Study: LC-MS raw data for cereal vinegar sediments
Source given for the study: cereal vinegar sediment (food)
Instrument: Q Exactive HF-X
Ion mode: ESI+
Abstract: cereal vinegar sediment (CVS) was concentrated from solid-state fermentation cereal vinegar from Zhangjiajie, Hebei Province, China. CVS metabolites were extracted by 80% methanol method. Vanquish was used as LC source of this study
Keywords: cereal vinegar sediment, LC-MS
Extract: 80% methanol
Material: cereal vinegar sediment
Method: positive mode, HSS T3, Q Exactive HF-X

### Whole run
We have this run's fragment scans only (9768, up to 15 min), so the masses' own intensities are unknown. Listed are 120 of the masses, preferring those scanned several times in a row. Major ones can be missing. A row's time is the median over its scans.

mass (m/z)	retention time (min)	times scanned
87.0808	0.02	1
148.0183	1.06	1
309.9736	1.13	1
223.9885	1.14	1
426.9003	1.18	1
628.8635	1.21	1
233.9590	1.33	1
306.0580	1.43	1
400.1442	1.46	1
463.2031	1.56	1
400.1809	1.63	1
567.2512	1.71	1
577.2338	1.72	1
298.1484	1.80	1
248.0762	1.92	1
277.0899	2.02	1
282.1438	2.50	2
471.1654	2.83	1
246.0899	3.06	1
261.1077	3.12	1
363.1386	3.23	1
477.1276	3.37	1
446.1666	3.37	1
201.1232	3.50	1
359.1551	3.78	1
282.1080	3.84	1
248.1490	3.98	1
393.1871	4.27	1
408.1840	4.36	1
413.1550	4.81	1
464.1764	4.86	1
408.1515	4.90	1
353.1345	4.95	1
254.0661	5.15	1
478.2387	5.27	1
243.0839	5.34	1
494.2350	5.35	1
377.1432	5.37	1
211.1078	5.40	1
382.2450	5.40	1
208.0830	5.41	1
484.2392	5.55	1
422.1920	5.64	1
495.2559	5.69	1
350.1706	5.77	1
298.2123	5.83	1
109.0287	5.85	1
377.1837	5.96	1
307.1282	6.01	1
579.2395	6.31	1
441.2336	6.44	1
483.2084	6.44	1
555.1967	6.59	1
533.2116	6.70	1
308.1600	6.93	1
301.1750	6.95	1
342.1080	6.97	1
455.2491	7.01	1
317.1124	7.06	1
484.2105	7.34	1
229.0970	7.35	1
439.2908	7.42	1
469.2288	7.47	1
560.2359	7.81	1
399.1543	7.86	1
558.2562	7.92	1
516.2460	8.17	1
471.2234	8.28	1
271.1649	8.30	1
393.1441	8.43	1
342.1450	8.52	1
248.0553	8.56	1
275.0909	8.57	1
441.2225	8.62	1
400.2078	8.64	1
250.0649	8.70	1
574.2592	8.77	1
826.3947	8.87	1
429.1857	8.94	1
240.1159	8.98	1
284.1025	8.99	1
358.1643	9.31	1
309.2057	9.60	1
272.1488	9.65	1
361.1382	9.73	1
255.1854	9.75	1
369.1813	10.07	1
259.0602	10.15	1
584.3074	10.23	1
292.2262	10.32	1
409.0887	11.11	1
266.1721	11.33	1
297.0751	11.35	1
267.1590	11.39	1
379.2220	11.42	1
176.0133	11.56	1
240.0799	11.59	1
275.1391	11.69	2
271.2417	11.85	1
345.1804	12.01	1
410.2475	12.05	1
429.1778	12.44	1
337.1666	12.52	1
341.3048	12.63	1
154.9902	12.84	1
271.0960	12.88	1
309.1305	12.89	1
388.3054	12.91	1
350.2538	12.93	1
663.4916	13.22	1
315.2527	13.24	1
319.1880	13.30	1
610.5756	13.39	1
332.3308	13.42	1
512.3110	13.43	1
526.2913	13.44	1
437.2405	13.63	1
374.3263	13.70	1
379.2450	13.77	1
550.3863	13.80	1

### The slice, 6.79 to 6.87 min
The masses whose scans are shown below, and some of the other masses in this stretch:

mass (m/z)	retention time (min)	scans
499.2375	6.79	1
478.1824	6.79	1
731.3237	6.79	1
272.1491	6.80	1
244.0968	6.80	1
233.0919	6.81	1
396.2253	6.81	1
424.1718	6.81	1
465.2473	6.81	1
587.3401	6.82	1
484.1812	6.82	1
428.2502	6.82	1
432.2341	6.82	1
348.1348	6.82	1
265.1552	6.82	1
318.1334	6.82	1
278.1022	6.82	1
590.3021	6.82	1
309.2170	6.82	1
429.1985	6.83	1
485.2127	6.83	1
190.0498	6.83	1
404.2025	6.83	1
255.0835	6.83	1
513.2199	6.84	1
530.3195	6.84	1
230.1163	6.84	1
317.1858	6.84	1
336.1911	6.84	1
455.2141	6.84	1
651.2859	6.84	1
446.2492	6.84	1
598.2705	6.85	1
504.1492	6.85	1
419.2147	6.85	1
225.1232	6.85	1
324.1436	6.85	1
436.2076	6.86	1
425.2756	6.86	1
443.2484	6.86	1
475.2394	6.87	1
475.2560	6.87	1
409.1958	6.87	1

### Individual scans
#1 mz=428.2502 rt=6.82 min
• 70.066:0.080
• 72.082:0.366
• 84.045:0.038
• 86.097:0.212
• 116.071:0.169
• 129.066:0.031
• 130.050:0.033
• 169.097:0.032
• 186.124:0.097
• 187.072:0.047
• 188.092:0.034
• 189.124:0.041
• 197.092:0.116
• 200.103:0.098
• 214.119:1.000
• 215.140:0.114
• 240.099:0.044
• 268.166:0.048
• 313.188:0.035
Likely formula C19H33N5O6 ([M+H]+, ion C19H34N5O6+).
Annotated peaks: 268.166 C13H22N3O3+ | 240.099 C10H14N3O4+ | 215.140 C10H19N2O3+ | 214.119 C9H16N3O3+ | 200.103 C8H14N3O3+ | 197.092 C9H13N2O3+ | 189.124 C8H17N2O3+ | 187.072 C7H11N2O4+ | 186.124 C8H16N3O2+ | 116.071 C5H10NO2+ | 86.097 C5H12N+ | 72.082 C4H10N+ | 70.066 C4H8N+

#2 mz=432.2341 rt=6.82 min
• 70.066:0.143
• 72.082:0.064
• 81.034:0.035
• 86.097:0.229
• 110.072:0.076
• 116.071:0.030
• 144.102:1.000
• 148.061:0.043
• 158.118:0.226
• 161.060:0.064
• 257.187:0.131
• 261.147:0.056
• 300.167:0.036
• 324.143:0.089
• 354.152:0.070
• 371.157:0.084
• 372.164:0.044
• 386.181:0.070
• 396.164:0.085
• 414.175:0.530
Likely formula C19H33N3O8 ([M+H]+, ion C19H34N3O8+).
Annotated peaks: 257.187 C13H25N2O3+ | 161.060 C10H9O2+ | 158.118 C8H16NO2+ | 148.061 C5H10NO4+ | 144.102 C7H14NO2+ | 110.072 C5H8N3+ | 86.097 C5H12N+ | 72.082 C4H10N+ | 70.066 C4H8N+

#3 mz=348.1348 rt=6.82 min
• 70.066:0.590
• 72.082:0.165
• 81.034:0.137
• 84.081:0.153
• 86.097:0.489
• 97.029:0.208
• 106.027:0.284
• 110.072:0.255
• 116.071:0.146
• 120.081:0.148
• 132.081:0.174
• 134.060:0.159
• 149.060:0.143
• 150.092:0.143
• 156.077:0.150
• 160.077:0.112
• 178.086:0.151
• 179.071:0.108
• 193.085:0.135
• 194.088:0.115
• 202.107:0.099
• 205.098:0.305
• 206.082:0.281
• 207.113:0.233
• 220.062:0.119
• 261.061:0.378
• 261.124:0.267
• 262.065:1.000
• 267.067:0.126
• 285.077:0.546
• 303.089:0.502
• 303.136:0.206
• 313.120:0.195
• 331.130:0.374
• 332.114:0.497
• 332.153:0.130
Fragments with one fitting formula: 156.077 C6H10N3O2+, 150.092 C9H12NO+, 134.060 C8H8NO+, 132.081 C9H10N+, 120.081 C8H10N+, 116.071 C5H10NO2+, 110.072 C5H8N3+, 97.029 C5H5O2+, 86.097 C5H12N+, 84.081 C5H10N+, 72.082 C4H10N+, 70.066 C4H8N+. Formula: undetermined. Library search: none.

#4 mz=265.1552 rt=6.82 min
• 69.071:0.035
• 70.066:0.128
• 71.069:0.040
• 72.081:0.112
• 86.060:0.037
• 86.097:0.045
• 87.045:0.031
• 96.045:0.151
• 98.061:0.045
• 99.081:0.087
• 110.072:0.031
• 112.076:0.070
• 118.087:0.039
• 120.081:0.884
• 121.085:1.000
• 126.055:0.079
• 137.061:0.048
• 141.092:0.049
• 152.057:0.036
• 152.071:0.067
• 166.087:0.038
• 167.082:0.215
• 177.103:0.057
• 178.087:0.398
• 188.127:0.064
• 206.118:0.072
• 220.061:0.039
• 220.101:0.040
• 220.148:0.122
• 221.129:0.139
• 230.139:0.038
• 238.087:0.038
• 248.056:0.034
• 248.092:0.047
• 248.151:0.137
Likely formula C14H20N2O3 ([M+H]+, ion C14H21N2O3+).
Annotated peaks: 221.129 C12H17N2O2+ loss of C2H4O | 206.118 C12H16NO2+ loss of C2H5NO | 178.087 C10H12NO2+ loss of C4H9NO | 177.103 C10H13N2O+ loss of C4H8O2 | 167.082 C8H11N2O2+ loss of C6H10O | 152.071 C8H10NO2+ | 141.092 C8H13O2+ | 137.061 C8H9O2+ | 126.055 C6H8NO2+ | 120.081 C8H10N+ | 112.076 C6H10NO+ | 99.081 C6H11O+ | 98.061 C5H8NO+ | 96.045 C5H6NO+ | 86.097 C5H12N+ | 72.081 C4H10N+ | 70.066 C4H8N+

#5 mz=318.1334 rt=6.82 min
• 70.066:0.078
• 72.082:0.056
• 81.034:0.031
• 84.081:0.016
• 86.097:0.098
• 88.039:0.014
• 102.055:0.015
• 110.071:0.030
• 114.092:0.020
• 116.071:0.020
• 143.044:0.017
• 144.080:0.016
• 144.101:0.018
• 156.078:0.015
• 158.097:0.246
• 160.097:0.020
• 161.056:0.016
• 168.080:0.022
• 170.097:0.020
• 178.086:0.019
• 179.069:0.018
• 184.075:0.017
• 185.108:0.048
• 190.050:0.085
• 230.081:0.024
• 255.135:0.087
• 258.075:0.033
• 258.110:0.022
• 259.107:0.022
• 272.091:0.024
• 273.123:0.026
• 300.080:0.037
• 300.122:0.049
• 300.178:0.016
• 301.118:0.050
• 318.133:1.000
Fragments with one fitting formula: 170.097 C12H12N+, 158.097 C11H12N+, 156.078 C6H10N3O2+, 116.071 C5H10NO2+, 114.092 C6H12NO+, 88.039 C3H6NO2+, 86.097 C5H12N+, 84.081 C5H10N+, 81.034 C5H5O+, 72.082 C4H10N+, 70.066 C4H8N+. Formula: undetermined. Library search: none.

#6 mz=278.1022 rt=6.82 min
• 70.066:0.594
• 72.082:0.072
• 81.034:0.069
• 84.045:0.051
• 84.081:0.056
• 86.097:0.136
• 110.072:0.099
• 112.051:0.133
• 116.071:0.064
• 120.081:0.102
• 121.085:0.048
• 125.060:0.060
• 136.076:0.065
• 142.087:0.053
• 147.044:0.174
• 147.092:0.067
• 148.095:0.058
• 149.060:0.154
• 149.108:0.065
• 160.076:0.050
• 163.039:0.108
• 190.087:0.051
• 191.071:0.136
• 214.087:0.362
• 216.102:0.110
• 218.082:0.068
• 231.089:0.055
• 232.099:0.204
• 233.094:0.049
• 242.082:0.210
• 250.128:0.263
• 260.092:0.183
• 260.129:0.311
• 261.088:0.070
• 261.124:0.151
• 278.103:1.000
Ion formula C14H16NO5+; adduct and structure open.
Annotated peaks: 278.103 precursor | 260.092 C14H14NO4+ loss of H2O | 242.082 C14H12NO3+ loss of 2 H2O | 218.082 C12H12NO3+ loss of C2H4O2 | 216.102 C13H14NO2+ loss of CH2O3 | 214.087 C13H12NO2+ loss of CH2O2 + H2O | 191.071 C11H11O3+ loss of C3H5NO2 | 190.087 C11H12NO2+ loss of C3H4O3 | 163.039 C9H7O3+ | 160.076 C10H10NO+ | 149.060 C9H9O2+ | 147.044 C9H7O2+ | 142.087 C7H12NO2+ | 136.076 C8H10NO+ | 125.060 C7H9O2+ | 120.081 C8H10N+ | 116.071 C5H10NO2+ | 84.081 C5H10N+ | 84.045 C4H6NO+ | 81.034 C5H5O+ | 72.082 C4H10N+ | 70.066 C4H8N+

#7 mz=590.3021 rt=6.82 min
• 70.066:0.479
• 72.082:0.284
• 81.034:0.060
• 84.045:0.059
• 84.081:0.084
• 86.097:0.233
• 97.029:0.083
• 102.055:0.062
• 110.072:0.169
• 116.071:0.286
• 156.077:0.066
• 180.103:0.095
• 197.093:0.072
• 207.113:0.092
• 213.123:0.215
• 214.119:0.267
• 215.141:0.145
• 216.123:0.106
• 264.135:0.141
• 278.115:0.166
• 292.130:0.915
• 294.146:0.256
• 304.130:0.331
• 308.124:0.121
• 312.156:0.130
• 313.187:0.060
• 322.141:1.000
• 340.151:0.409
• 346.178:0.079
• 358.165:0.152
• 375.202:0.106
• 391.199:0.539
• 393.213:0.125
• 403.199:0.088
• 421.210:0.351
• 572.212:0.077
Fragments with one fitting formula: 156.077 C6H10N3O2+, 116.071 C5H10NO2+, 110.072 C5H8N3+, 102.055 C4H8NO2+, 97.029 C5H5O2+, 86.097 C5H12N+, 84.081 C5H10N+, 84.045 C4H6NO+, 81.034 C5H5O+, 70.066 C4H8N+. Formula: undetermined. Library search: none.

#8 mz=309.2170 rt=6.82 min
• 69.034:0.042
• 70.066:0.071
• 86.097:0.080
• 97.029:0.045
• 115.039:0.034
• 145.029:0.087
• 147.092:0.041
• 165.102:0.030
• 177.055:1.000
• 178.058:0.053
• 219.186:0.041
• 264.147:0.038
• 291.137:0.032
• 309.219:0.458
Tentative composition C17H29N2O3+. Much of the strong signal is not assigned to this ion.

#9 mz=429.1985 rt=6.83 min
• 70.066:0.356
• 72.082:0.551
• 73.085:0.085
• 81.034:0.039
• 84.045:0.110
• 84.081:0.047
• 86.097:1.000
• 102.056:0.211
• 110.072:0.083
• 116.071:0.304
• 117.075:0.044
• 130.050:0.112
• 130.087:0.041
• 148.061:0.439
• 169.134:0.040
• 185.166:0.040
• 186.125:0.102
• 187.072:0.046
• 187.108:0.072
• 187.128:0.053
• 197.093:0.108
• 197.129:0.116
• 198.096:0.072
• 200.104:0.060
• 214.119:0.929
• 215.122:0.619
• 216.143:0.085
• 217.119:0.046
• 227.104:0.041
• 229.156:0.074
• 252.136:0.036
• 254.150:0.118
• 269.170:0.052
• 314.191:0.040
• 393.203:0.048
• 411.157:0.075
Fragments with one fitting formula: 148.061 C5H10NO4+, 130.050 C5H8NO3+, 116.071 C5H10NO2+, 110.072 C5H8N3+, 102.056 C4H8NO2+, 86.097 C5H12N+, 84.045 C4H6NO+, 72.082 C4H10N+, 70.066 C4H8N+. Formula: undetermined. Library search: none.

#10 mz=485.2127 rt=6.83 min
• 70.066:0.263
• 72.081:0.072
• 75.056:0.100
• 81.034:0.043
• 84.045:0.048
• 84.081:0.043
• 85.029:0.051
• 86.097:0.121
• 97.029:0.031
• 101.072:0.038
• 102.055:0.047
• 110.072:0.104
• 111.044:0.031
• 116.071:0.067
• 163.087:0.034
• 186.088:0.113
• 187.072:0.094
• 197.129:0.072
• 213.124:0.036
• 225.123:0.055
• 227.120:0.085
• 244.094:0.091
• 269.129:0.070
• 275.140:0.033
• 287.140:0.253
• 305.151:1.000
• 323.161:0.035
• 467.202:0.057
Likely formula C22H32N2O10 ([M+H]+, ion C22H33N2O10+).
Annotated peaks: 305.151 C16H21N2O4+ | 287.140 C16H19N2O3+ | 227.120 C14H15N2O+ | 197.129 C10H17N2O2+ | 187.072 C7H11N2O4+ | 116.071 C5H10NO2+ | 102.055 C4H8NO2+ | 86.097 C5H12N+ | 85.029 C4H5O2+ | 84.081 C5H10N+ | 84.045 C4H6NO+ | 81.034 C5H5O+ | 75.056 C2H7N2O+ | 72.081 C4H10N+ | 70.066 C4H8N+

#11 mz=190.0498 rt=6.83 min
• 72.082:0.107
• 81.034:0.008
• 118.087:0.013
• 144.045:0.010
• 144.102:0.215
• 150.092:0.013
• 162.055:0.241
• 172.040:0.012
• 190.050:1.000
Likely formula C10H7NO3 ([M+H]+, ion C10H8NO3+).

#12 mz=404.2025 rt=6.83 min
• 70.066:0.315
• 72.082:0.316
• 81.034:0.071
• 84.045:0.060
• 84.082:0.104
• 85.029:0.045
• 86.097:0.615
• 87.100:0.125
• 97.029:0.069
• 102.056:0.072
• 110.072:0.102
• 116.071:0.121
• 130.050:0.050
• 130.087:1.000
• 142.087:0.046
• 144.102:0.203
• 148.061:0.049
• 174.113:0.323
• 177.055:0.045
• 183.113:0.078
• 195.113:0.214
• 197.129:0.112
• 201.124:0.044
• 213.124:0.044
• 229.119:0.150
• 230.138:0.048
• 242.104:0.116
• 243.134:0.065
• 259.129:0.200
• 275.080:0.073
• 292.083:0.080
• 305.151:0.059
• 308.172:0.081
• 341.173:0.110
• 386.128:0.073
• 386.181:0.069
Fragments with one fitting formula: 174.113 C8H16NO3+, 144.102 C7H14NO2+, 130.087 C6H12NO2+, 116.071 C5H10NO2+, 110.072 C5H8N3+, 102.056 C4H8NO2+, 97.029 C5H5O2+, 86.097 C5H12N+, 84.082 C5H10N+, 84.045 C4H6NO+, 81.034 C5H5O+, 72.082 C4H10N+. Ranked ion formulas (unconfirmed): C17H30N3O8+ 0.45. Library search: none.

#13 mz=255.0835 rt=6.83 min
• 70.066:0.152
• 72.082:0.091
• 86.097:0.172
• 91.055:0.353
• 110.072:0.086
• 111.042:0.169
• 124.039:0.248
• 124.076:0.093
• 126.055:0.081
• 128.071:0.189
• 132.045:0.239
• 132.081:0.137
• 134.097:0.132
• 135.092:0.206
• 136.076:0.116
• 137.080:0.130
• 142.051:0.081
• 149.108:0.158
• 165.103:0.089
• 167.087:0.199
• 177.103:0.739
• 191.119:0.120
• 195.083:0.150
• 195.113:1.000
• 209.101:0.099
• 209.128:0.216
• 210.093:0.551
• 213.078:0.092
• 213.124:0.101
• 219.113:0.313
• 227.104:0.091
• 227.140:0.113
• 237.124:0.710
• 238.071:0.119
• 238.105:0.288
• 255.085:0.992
Fragments with one fitting formula: 167.087 C13H11+, 124.039 C6H6NO2+, 91.055 C7H7+. Formula: undetermined. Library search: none.

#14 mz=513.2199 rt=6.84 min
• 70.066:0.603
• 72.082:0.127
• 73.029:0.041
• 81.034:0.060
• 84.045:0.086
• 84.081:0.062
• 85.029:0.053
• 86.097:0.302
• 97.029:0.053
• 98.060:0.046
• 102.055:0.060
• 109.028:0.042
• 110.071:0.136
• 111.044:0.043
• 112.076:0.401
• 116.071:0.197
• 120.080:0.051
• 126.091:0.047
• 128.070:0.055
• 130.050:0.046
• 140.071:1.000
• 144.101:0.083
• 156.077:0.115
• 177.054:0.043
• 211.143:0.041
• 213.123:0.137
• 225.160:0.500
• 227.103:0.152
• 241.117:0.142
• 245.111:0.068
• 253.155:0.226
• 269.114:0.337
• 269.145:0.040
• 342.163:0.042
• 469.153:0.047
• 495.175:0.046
Fragments with one fitting formula: 140.071 C7H10NO2+, 116.071 C5H10NO2+, 112.076 C6H10NO+, 97.029 C5H5O2+, 86.097 C5H12N+, 85.029 C4H5O2+, 84.081 C5H10N+, 84.045 C4H6NO+, 81.034 C5H5O+, 72.082 C4H10N+, 70.066 C4H8N+. Ranked ion formulas (unconfirmed): C25H34N2NaO8+ 0.17. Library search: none.

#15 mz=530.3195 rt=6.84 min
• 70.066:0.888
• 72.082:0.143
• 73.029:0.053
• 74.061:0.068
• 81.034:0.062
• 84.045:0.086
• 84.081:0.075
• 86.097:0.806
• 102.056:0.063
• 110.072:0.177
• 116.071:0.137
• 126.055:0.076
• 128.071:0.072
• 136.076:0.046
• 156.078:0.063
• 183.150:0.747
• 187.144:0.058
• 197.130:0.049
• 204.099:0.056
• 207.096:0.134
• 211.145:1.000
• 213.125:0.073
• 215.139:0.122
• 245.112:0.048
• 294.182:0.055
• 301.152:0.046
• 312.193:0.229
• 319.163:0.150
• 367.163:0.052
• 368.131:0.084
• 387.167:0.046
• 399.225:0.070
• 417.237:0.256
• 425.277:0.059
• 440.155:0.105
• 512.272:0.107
Likely formula C24H43N5O8 ([M+H]+, ion C24H44N5O8+).
Annotated peaks: 425.277 C21H37N4O5+ | 417.237 C18H33N4O7+ | 399.225 C18H31N4O6+ | 319.163 C12H23N4O6+ | 312.193 C15H26N3O4+ | 301.152 C12H21N4O5+ | 294.182 C15H24N3O3+ | 215.139 C10H19N2O3+ | 213.125 C10H17N2O3+ | 211.145 C11H19N2O2+ | 204.099 C7H14N3O4+ | 197.130 C10H17N2O2+ | 187.144 C9H19N2O2+ | 183.150 C10H19N2O+ | 156.078 C6H10N3O2+ | 136.076 C8H10NO+ | 128.071 C6H10NO2+ | 126.055 C6H8NO2+ | 116.071 C5H10NO2+ | 110.072 C5H8N3+ | 102.056 C4H8NO2+ | 86.097 C5H12N+ | 84.081 C5H10N+ | 84.045 C4H6NO+ | 81.034 C5H5O+ | 74.061 C3H8NO+ | 73.029 C3H5O2+ | 72.082 C4H10N+ | 70.066 C4H8N+

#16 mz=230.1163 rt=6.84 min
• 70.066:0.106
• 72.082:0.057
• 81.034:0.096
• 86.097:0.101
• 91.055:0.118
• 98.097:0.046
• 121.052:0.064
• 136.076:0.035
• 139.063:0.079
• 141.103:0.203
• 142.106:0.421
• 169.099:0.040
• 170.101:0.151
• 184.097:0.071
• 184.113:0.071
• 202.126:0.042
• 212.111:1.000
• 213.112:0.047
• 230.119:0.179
Fragments with one fitting formula: 91.055 C7H7+, 86.097 C5H12N+, 81.034 C5H5O+, 72.082 C4H10N+, 70.066 C4H8N+. Formula: undetermined. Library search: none.

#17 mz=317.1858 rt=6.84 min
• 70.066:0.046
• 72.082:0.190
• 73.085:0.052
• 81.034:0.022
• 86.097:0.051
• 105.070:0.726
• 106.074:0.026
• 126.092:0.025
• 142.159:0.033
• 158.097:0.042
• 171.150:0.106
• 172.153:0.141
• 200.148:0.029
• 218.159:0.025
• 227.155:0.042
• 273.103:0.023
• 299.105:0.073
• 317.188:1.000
Best formula C18H24N2O3 as [M+H]+; not identified further.
Annotated peaks: 317.188 precursor | 227.155 C15H19N2+ loss of C3H6O3 | 171.150 C9H19N2O+ | 158.097 C11H12N+ | 142.159 C9H20N+ | 105.070 C8H9+ | 86.097 C5H12N+ | 72.082 C4H10N+ | 70.066 C4H8N+

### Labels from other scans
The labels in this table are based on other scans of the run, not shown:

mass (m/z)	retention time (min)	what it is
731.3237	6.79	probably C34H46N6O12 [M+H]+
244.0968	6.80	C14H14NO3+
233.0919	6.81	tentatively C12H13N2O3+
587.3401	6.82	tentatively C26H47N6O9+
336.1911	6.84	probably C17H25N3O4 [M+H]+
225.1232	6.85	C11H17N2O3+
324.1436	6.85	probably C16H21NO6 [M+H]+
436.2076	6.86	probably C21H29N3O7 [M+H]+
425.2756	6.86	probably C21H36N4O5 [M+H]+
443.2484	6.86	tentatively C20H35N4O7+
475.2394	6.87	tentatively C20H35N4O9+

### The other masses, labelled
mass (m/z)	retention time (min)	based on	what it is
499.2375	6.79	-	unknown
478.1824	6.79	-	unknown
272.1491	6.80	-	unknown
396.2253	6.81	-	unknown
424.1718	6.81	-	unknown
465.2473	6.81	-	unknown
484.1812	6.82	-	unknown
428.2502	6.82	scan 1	probably C19H33N5O6 [M+H]+
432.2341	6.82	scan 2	probably C19H33N3O8 [M+H]+
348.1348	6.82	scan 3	unknown
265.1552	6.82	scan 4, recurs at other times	probably C14H20N2O3 [M+H]+ (perhaps background, or a peak's tail)
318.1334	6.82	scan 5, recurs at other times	unknown (perhaps background, or a peak's tail)
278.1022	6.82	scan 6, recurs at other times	C14H16NO5+ (perhaps background, or a peak's tail)
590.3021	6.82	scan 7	unknown
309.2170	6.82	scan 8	tentatively C17H29N2O3+ (the spectrum may be mixed)
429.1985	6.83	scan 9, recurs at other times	unknown (perhaps background, or a peak's tail)
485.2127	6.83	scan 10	probably C22H32N2O10 [M+H]+
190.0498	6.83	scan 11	probably C10H7NO3 [M+H]+
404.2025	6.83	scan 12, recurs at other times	unknown (perhaps background, or a peak's tail)
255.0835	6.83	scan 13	unknown
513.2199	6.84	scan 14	unknown
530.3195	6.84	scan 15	probably C24H43N5O8 [M+H]+
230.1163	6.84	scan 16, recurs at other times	unknown (perhaps background, or a peak's tail)
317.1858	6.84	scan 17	probably C18H24N2O3 [M+H]+
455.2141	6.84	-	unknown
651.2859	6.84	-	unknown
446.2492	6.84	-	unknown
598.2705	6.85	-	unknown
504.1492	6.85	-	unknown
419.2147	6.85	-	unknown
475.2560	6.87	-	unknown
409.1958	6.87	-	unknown